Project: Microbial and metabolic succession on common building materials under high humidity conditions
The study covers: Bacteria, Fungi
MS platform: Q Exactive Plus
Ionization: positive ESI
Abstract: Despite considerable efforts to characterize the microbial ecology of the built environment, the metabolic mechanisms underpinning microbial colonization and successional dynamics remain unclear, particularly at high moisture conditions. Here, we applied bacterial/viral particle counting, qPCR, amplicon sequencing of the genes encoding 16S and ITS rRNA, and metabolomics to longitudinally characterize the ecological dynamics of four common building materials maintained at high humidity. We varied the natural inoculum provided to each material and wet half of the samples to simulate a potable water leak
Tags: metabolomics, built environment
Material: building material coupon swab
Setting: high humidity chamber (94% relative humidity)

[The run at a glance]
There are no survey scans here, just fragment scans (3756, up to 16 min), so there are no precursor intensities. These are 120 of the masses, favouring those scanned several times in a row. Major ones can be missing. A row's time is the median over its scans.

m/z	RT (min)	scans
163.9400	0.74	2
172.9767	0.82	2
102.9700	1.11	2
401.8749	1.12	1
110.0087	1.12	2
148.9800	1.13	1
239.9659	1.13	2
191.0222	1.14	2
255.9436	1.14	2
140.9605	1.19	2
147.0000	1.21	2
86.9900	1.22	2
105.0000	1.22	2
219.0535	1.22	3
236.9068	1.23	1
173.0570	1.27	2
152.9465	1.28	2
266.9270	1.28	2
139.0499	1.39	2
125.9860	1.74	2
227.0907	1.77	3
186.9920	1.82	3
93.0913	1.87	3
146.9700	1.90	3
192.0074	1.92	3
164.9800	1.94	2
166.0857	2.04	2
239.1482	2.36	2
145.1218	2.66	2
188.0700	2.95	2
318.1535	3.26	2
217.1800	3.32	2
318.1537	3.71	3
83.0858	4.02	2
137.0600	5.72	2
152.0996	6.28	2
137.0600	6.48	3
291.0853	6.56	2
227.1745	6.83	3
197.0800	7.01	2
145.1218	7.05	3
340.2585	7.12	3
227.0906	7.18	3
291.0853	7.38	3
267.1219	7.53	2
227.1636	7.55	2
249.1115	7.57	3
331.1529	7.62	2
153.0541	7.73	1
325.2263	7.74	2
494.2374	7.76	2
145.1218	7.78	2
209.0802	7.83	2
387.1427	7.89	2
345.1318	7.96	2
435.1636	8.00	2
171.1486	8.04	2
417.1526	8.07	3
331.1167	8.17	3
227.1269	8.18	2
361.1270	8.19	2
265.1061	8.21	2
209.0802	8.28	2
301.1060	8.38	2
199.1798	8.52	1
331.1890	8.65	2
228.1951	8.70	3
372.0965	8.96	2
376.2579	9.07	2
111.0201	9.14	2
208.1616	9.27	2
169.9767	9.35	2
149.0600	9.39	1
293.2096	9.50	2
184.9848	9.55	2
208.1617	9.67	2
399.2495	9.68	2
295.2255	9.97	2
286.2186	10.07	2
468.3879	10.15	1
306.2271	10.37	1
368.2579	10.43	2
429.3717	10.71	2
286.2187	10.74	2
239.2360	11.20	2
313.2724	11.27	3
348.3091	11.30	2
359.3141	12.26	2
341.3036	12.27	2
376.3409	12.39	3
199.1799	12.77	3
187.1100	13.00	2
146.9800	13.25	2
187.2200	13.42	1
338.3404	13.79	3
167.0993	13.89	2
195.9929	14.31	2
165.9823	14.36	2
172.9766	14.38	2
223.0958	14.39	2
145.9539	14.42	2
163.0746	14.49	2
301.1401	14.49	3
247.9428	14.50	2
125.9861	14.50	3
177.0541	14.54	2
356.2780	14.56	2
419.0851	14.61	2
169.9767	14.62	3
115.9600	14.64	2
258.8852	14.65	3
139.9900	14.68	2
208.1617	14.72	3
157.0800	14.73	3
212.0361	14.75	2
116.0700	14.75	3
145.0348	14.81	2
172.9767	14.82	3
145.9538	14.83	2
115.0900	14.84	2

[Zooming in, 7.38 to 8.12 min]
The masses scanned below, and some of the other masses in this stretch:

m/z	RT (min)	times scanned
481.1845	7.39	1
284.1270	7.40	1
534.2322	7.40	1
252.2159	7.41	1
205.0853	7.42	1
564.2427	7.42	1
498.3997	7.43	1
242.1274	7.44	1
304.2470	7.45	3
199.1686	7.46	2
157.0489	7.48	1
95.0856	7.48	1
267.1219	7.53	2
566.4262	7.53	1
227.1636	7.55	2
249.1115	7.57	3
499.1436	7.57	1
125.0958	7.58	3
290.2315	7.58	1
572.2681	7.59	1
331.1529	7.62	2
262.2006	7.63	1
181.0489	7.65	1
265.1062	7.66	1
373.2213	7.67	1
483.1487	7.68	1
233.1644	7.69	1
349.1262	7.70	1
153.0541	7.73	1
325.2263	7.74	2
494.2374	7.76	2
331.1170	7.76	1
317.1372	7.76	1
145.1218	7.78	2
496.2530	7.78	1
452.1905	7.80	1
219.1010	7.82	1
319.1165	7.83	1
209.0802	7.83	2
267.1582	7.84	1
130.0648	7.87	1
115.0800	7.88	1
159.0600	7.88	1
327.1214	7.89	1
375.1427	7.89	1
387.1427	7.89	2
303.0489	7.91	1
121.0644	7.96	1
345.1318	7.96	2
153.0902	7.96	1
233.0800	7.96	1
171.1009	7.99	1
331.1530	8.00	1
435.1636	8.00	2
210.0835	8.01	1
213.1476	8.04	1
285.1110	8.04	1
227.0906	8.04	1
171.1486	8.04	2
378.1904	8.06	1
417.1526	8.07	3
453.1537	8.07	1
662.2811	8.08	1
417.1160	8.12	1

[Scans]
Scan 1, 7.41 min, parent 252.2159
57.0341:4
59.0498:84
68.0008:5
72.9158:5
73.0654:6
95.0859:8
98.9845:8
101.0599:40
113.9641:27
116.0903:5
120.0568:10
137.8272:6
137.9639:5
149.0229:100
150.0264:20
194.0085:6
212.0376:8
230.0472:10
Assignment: No formula scored well. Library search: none.

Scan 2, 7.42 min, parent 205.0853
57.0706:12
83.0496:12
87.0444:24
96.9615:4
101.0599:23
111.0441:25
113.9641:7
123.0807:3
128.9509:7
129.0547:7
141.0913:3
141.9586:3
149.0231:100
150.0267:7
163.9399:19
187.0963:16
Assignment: Tentatively Monobutyl phthalate, CCCCOC(=O)c1ccccc1C(=O)O (C12H14O4, [M+H-H2O]+).
Candidates for C12H14O4 [M+H-H2O]+, with the chance of each:
Monobutyl phthalate, CCCCOC(=O)c1ccccc1C(=O)O, p=60%
something else, p=40%
Peaks:
57.0706 C4H9+
83.0496 C5H7O+
87.0444 C4H7O2+
101.0599 C5H9O2+
111.0441 C6H7O2+ loss of C6H6O
129.0547 C6H9O3+ loss of C6H4
149.0231 C8H5O3+ loss of C4H8

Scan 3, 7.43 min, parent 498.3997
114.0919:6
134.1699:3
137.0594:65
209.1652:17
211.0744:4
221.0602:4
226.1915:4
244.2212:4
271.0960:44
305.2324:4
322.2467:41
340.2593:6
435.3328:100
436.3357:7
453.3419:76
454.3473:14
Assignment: Losses from the precursor: C2H7N to 453.3419. Low-mass fragments fit 114.0919 C6H12NO+. No formula scored well. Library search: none.

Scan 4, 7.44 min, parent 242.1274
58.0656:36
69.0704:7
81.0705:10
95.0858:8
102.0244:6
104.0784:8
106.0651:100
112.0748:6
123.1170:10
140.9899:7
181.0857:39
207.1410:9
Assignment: Low-mass fragments fit 123.1170 C9H15+, 106.0651 C7H8N+, 95.0858 C7H11+, 81.0705 C6H9+, 69.0704 C5H9+, 58.0656 C3H8N+. No formula scored well. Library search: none.

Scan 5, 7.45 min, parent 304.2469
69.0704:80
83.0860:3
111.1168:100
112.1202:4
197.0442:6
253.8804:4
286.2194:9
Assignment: [M+NH4]+ of C16H30O4, probably 2,2,4-Trimethyl-1,3-pentadienol diisobutyrate, CC(C)C(=O)OCC(C)(C)C(OC(=O)C(C)C)C(C)C. Class: Carboxylic acids and derivatives.
Candidates for C16H30O4 [M+NH4]+, with the chance of each:
2,2,4-Trimethyl-1,3-pentadienol diisobutyrate, CC(C)C(=O)OCC(C)(C)C(OC(=O)C(C)C)C(C)C, p=87%
something else, p=13%
Peaks:
69.0704 C5H9+
111.1168 C8H15+

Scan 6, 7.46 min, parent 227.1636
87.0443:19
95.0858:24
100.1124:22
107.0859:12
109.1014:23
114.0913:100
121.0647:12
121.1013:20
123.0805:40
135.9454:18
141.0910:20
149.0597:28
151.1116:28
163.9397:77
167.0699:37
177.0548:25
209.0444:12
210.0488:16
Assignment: Ion C13H23O3+, likely [M+H]+ of C13H22O3; structure open. Much of the strong signal is not assigned to this ion.

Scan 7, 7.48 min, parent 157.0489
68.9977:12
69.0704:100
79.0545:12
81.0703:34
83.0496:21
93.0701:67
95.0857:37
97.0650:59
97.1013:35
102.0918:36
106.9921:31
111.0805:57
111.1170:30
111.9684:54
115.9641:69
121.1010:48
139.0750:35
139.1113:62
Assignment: Ion formula C7H9O4+; adduct and structure open. This scan alone may not settle the call. Much of the strong signal is not assigned to this ion.

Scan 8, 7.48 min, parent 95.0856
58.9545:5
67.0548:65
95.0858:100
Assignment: Ion C7H11+, likely [M+H-H2O]+ of C7H12O; structure open. This scan alone may not settle the call.
Candidates for C7H12O [M+H-H2O]+, with the chance of each:
2E,4Z-Heptadien-1-ol, CCC=CC=CCO, p=19%
something else, p=81%
Peaks:
67.0548 C5H7+ loss of C2H4
95.0858 precursor

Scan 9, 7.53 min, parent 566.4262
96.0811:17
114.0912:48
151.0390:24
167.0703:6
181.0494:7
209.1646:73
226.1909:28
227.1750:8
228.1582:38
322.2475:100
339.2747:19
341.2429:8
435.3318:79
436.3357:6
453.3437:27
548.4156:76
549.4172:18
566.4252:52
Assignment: Tentatively O=C1CCCCCNC(=O)CCCCCNC(=O)CCCCCNC(=O)CCCCCNC(=O)CCCCCN1 (C30H55N5O5, [M+H]+).
Candidates for C30H55N5O5 [M+H]+, with the chance of each:
O=C1CCCCCNC(=O)CCCCCNC(=O)CCCCCNC(=O)CCCCCNC(=O)CCCCCN1, p=57%
something else, p=43%
Peaks:
96.0811 C6H10N+
114.0912 C6H12NO+
151.0390 C8H7O3+
167.0703 C9H11O3+
181.0494 C9H9O4+
209.1646 C12H21N2O+
226.1909 C12H24N3O+
227.1750 C12H23N2O2+
228.1582 C12H22NO3+
322.2475 C18H32N3O2+
339.2747 C18H35N4O2+
341.2429 C18H33N2O4+
435.3318 C24H43N4O3+
453.3437 C24H45N4O4+
548.4156 C30H54N5O4+ loss of H2O
566.4252 precursor

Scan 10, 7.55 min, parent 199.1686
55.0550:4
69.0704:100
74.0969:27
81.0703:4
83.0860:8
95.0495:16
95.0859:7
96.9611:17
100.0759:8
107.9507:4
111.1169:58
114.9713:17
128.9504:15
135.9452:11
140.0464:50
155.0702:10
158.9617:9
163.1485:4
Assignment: Ion C12H23O2+, likely [M+H]+ of C12H22O2; structure open.
Peaks:
55.0550 C4H7+
69.0704 C5H9+
83.0860 C6H11+
95.0495 C6H7O+
95.0859 C7H11+
111.1169 C8H15+ loss of C4H8O2

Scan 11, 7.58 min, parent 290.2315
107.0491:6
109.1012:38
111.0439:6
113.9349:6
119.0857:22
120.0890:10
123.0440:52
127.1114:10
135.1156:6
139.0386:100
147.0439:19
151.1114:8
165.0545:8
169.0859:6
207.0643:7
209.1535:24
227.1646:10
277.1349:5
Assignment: Tentative composition C15H32NO4+.
Peaks:
107.0491 C7H7O+
109.1012 C8H13+
111.0439 C6H7O2+
119.0857 C9H11+
123.0440 C7H7O2+
127.1114 C8H15O+
151.1114 C10H15O+
209.1535 C13H21O2+
227.1646 C13H23O3+

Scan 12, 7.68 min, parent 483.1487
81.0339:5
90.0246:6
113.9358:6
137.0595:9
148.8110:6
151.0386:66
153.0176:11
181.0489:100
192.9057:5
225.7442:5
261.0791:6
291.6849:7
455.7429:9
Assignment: Ion C22H27O12+, likely [M+H]+ of C22H26O12; structure open. This scan alone may not settle the call.
Candidates for C22H26O12 [M+H]+, with the chance of each:
4-Hydroxy-2-methoxyphenol 1-O-(6-O-syringoyl)glucoside, COc1cc(O)ccc1OC1OC(COC(=O)c2cc(OC)c(O)c(OC)c2)C(O)C(O)C1O, p=9%
COc1cc(OC2OC(COC(=O)c3cc(OC)c(O)c(OC)c3)C(O)C(O)C2O)ccc1O, p=6%
something else, p=85%
Peaks:
81.0339 C5H5O+
137.0595 C8H9O2+
151.0386 C8H7O3+
153.0176 C7H5O4+
181.0489 C9H9O4+

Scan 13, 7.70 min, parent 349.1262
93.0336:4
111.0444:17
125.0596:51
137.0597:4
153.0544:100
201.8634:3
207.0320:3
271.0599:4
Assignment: Ion C18H21O7+, likely [M+H]+ of C18H20O7; structure open.
Candidates for C18H20O7 [M+H]+, with the chance of each:
COc1cc(C(O)C(CO)Oc2ccc(C=O)cc2OC)ccc1O, p=17%
COc1cc(C2Oc3cc(CO)cc(OC)c3OC2CO)ccc1O, p=5%
something else, p=78%
Peaks:
111.0444 C6H7O2+
125.0596 C7H9O2+
153.0544 C8H9O3+
271.0599 C15H11O5+

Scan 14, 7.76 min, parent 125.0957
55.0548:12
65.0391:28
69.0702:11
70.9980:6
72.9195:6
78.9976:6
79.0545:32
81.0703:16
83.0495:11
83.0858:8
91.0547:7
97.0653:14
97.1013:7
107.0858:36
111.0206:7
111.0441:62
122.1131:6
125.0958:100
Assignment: Ion formula C8H13O+; adduct and structure open. Possibly formed in the source.
Peaks:
55.0548 C4H7+ loss of C4H6O
65.0391 C5H5+ loss of C3H8O
69.0702 C5H9+ loss of C3H4O
79.0545 C6H7+ loss of C2H6O
81.0703 C6H9+ loss of C2H4O
83.0495 C5H7O+ loss of C3H6
83.0858 C6H11+ loss of C2H2O
91.0547 C7H7+
97.0653 C6H9O+ loss of C2H4
97.1013 C7H13+ loss of CO
107.0858 C8H11+ loss of H2O
125.0958 precursor

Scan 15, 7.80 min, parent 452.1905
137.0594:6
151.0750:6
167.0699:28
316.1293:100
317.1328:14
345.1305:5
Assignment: No formula scored well. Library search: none.

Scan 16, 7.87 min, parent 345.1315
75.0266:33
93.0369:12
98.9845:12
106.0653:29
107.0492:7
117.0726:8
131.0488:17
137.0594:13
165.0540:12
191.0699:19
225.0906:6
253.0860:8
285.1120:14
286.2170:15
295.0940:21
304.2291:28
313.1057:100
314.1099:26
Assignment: Ion C19H21O6+, likely [M+H]+ of C19H20O6; structure open.

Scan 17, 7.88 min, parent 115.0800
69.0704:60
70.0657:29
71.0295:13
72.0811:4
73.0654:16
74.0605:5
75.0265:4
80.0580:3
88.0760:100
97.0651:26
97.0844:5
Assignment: No formula scored well. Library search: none.

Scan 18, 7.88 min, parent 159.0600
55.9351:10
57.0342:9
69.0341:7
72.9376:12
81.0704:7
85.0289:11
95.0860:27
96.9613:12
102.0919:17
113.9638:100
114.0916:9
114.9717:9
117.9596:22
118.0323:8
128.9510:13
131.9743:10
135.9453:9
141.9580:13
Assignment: Reads as inorganic or metal-containing ion.

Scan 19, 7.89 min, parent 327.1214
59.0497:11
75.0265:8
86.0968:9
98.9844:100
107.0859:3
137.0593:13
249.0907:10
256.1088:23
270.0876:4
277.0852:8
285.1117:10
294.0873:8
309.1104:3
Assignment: Tentative composition C19H19O5+.

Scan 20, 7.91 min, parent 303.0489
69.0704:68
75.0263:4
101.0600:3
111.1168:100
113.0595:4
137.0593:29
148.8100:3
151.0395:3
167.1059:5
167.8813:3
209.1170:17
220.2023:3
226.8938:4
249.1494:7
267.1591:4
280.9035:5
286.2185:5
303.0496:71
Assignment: Ion formula C15H11O7+; adduct and structure open. This scan alone may not settle the call.

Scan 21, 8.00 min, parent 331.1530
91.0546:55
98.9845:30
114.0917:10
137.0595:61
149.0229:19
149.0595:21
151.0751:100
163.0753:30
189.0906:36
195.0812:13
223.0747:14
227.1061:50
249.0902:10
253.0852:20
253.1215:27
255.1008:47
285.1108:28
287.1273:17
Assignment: Ion C19H23O5+, likely [M+H]+ of C19H22O5; structure open.
Peaks:
91.0546 C7H7+
137.0595 C8H9O2+
149.0229 C8H5O3+
149.0595 C9H9O2+
151.0751 C9H11O2+
163.0753 C10H11O2+
189.0906 C12H13O2+
195.0812 C14H11O+
227.1061 C15H15O2+
249.0902 C17H13O2+
253.0852 C16H13O3+
253.1215 C17H17O2+ loss of C2H6O3
255.1008 C16H15O3+ loss of C3H8O2
285.1108 C17H17O4+ loss of C2H6O
287.1273 C17H19O4+ loss of C2H4O

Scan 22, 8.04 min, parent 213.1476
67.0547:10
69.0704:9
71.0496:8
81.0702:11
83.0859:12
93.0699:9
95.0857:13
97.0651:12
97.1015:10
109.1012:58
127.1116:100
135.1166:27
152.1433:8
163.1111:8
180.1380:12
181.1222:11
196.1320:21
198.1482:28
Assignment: Ion formula C12H21O3+; adduct and structure open.
Peaks:
67.0547 C5H7+
69.0704 C5H9+
71.0496 C4H7O+
81.0702 C6H9+
83.0859 C6H11+
93.0699 C7H9+
95.0857 C7H11+
97.0651 C6H9O+
97.1015 C7H13+
109.1012 C8H13+
127.1116 C8H15O+ loss of C4H6O2
135.1166 C10H15+ loss of C2H6O3
163.1111 C11H15O+
181.1222 C11H17O2+ loss of CH4O

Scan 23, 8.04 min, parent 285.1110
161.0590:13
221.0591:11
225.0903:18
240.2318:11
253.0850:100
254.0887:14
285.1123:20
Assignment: Ion formula C17H17O4+; adduct and structure open.
Peaks:
161.0590 C10H9O2+
221.0591 C15H9O2+
225.0903 C15H13O2+ loss of C2H4O2
253.0850 C16H13O3+ loss of CH4O
285.1123 precursor

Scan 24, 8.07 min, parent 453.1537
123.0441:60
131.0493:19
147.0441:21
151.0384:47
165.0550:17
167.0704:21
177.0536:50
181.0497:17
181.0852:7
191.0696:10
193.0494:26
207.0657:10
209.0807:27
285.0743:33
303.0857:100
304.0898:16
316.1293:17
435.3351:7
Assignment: Ranked ion formulas (unconfirmed): C25H25O8+, score 0.76. If C25H25O8+: peaks explained: 303.0857 C16H15O6+, 285.0743 C16H13O5+, 209.0807 C11H13O4+, 207.0657 C11H11O4+, 193.0494 C10H9O4+, 191.0696 C11H11O3+, 181.0852 C10H13O3+, 181.0497 C9H9O4+, 177.0536 C10H9O3+, 167.0704 C9H11O3+, 165.0550 C9H9O3+, 151.0384 C8H7O3+, 147.0441 C9H7O2+, 131.0493 C9H7O+, 123.0441 C7H7O2+. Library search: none.

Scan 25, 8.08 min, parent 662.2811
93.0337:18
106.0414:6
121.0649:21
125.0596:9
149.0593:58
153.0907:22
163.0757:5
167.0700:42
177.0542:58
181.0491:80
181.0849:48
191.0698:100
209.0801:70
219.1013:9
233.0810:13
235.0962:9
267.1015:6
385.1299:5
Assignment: Ion C33H44NO13+, likely [M+NH4]+ of C33H40O13; structure open.
Peaks:
93.0337 C6H5O+
121.0649 C8H9O+
125.0596 C7H9O2+
149.0593 C9H9O2+
153.0907 C9H13O2+
163.0757 C10H11O2+
167.0700 C9H11O3+
177.0542 C10H9O3+
181.0491 C9H9O4+
181.0849 C10H13O3+
191.0698 C11H11O3+
209.0801 C11H13O4+
219.1013 C13H15O3+
233.0810 C13H13O4+
235.0962 C13H15O4+
267.1015 C17H15O3+
385.1299 C21H21O7+

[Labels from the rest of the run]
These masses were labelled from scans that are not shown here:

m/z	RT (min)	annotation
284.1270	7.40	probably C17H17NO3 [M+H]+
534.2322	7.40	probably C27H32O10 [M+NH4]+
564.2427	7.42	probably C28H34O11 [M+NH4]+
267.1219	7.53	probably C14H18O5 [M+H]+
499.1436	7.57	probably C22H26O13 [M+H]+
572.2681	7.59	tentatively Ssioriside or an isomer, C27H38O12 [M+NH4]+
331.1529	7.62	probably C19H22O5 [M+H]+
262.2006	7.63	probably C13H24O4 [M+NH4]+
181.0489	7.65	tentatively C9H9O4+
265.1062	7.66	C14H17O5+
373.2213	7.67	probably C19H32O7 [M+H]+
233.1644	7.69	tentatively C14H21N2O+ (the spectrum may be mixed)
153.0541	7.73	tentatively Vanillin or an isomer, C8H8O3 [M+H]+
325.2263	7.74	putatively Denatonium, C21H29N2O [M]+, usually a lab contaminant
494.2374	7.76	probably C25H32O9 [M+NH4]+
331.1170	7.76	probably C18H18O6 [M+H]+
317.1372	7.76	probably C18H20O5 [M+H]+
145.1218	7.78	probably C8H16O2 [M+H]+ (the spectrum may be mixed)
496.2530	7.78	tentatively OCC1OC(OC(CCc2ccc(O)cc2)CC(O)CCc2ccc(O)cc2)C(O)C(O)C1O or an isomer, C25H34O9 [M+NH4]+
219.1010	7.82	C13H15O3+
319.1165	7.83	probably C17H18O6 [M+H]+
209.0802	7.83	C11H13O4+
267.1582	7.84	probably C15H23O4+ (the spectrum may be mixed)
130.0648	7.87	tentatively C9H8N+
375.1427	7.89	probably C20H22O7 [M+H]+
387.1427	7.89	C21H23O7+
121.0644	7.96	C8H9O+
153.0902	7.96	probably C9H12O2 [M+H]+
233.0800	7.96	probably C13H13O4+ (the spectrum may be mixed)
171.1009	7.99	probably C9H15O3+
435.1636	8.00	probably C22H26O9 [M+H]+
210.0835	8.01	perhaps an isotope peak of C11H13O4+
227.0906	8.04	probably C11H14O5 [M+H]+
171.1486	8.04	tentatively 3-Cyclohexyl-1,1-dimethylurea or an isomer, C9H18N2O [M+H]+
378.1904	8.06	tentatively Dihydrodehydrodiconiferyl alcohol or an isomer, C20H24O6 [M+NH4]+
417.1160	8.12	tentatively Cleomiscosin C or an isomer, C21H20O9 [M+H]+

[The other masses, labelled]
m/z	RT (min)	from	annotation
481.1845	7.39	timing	probably [M+H-2H2O]+ of the molecule that gives 534.2322 (C27H32O10)
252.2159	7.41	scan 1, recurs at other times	not assigned (perhaps background, or a peak's tail)
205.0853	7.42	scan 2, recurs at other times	tentatively Monobutyl phthalate, C12H14O4 [M+H-H2O]+, usually a lab contaminant (perhaps background, or a peak's tail)
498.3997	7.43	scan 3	not assigned
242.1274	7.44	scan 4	not assigned
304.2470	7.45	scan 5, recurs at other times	likely 2,2,4-Trimethyl-1,3-pentadienol diisobutyrate, C16H30O4 [M+NH4]+, usually a lab contaminant (perhaps background, or a peak's tail)
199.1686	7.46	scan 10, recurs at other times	probably C12H22O2 [M+H]+ (perhaps background, or a peak's tail)
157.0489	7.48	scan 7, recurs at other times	probably C7H9O4+ (the spectrum may be mixed) (perhaps background, or a peak's tail)
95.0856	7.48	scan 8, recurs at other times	probably C7H12O [M+H-H2O]+ (perhaps background, or a peak's tail)
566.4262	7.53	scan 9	tentatively O=C1CCCCCNC(=O)CCCCCNC(=O)CCCCCNC(=O)CCCCCNC(=O)CCCCCN1, C30H55N5O5 [M+H]+, usually a lab contaminant
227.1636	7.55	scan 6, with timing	probably [M+H-H2O]+ of the molecule that gives 262.2006 (C13H24O4)
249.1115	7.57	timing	probably [M+H-H2O]+ of the molecule that gives 267.1219 (C14H18O5)
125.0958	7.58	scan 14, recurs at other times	C8H13O+ (perhaps background, or a peak's tail)
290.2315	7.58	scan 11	tentatively C15H32NO4+
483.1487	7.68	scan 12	probably C22H26O12 [M+H]+
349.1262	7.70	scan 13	probably C18H20O7 [M+H]+
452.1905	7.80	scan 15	not assigned
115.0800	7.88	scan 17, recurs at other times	not assigned (perhaps background, or a peak's tail)
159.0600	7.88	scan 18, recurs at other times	probably an inorganic or metal-containing ion (perhaps background, or a peak's tail)
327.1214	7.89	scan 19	tentatively C19H19O5+
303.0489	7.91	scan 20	probably C15H11O7+
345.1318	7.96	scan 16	probably C19H20O6 [M+H]+
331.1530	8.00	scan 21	probably C19H22O5 [M+H]+
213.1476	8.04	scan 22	C12H21O3+
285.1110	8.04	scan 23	C17H17O4+
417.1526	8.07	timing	probably [M+H-H2O]+ of the molecule that gives 435.1636 (C22H26O9)
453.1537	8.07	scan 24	not assigned
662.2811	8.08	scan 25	probably C33H40O13 [M+NH4]+

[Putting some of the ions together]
- At 7.40 min, 2 masses probably come from one molecule, C27H32O10: 534.2322 [M+NH4]+ and 481.1845 [M+H-2H2O]+.
- At 7.53 min, 2 masses probably come from one molecule, C14H18O5: 267.1219 [M+H]+ and 249.1115 [M+H-H2O]+.
- At 7.63 min, 2 masses probably come from one molecule, C13H24O4: 262.2006 [M+NH4]+ and 227.1636 [M+H-H2O]+.
- At 8.00 min, 2 masses probably come from one molecule, C22H26O9: 435.1636 [M+H]+ and 417.1526 [M+H-H2O]+.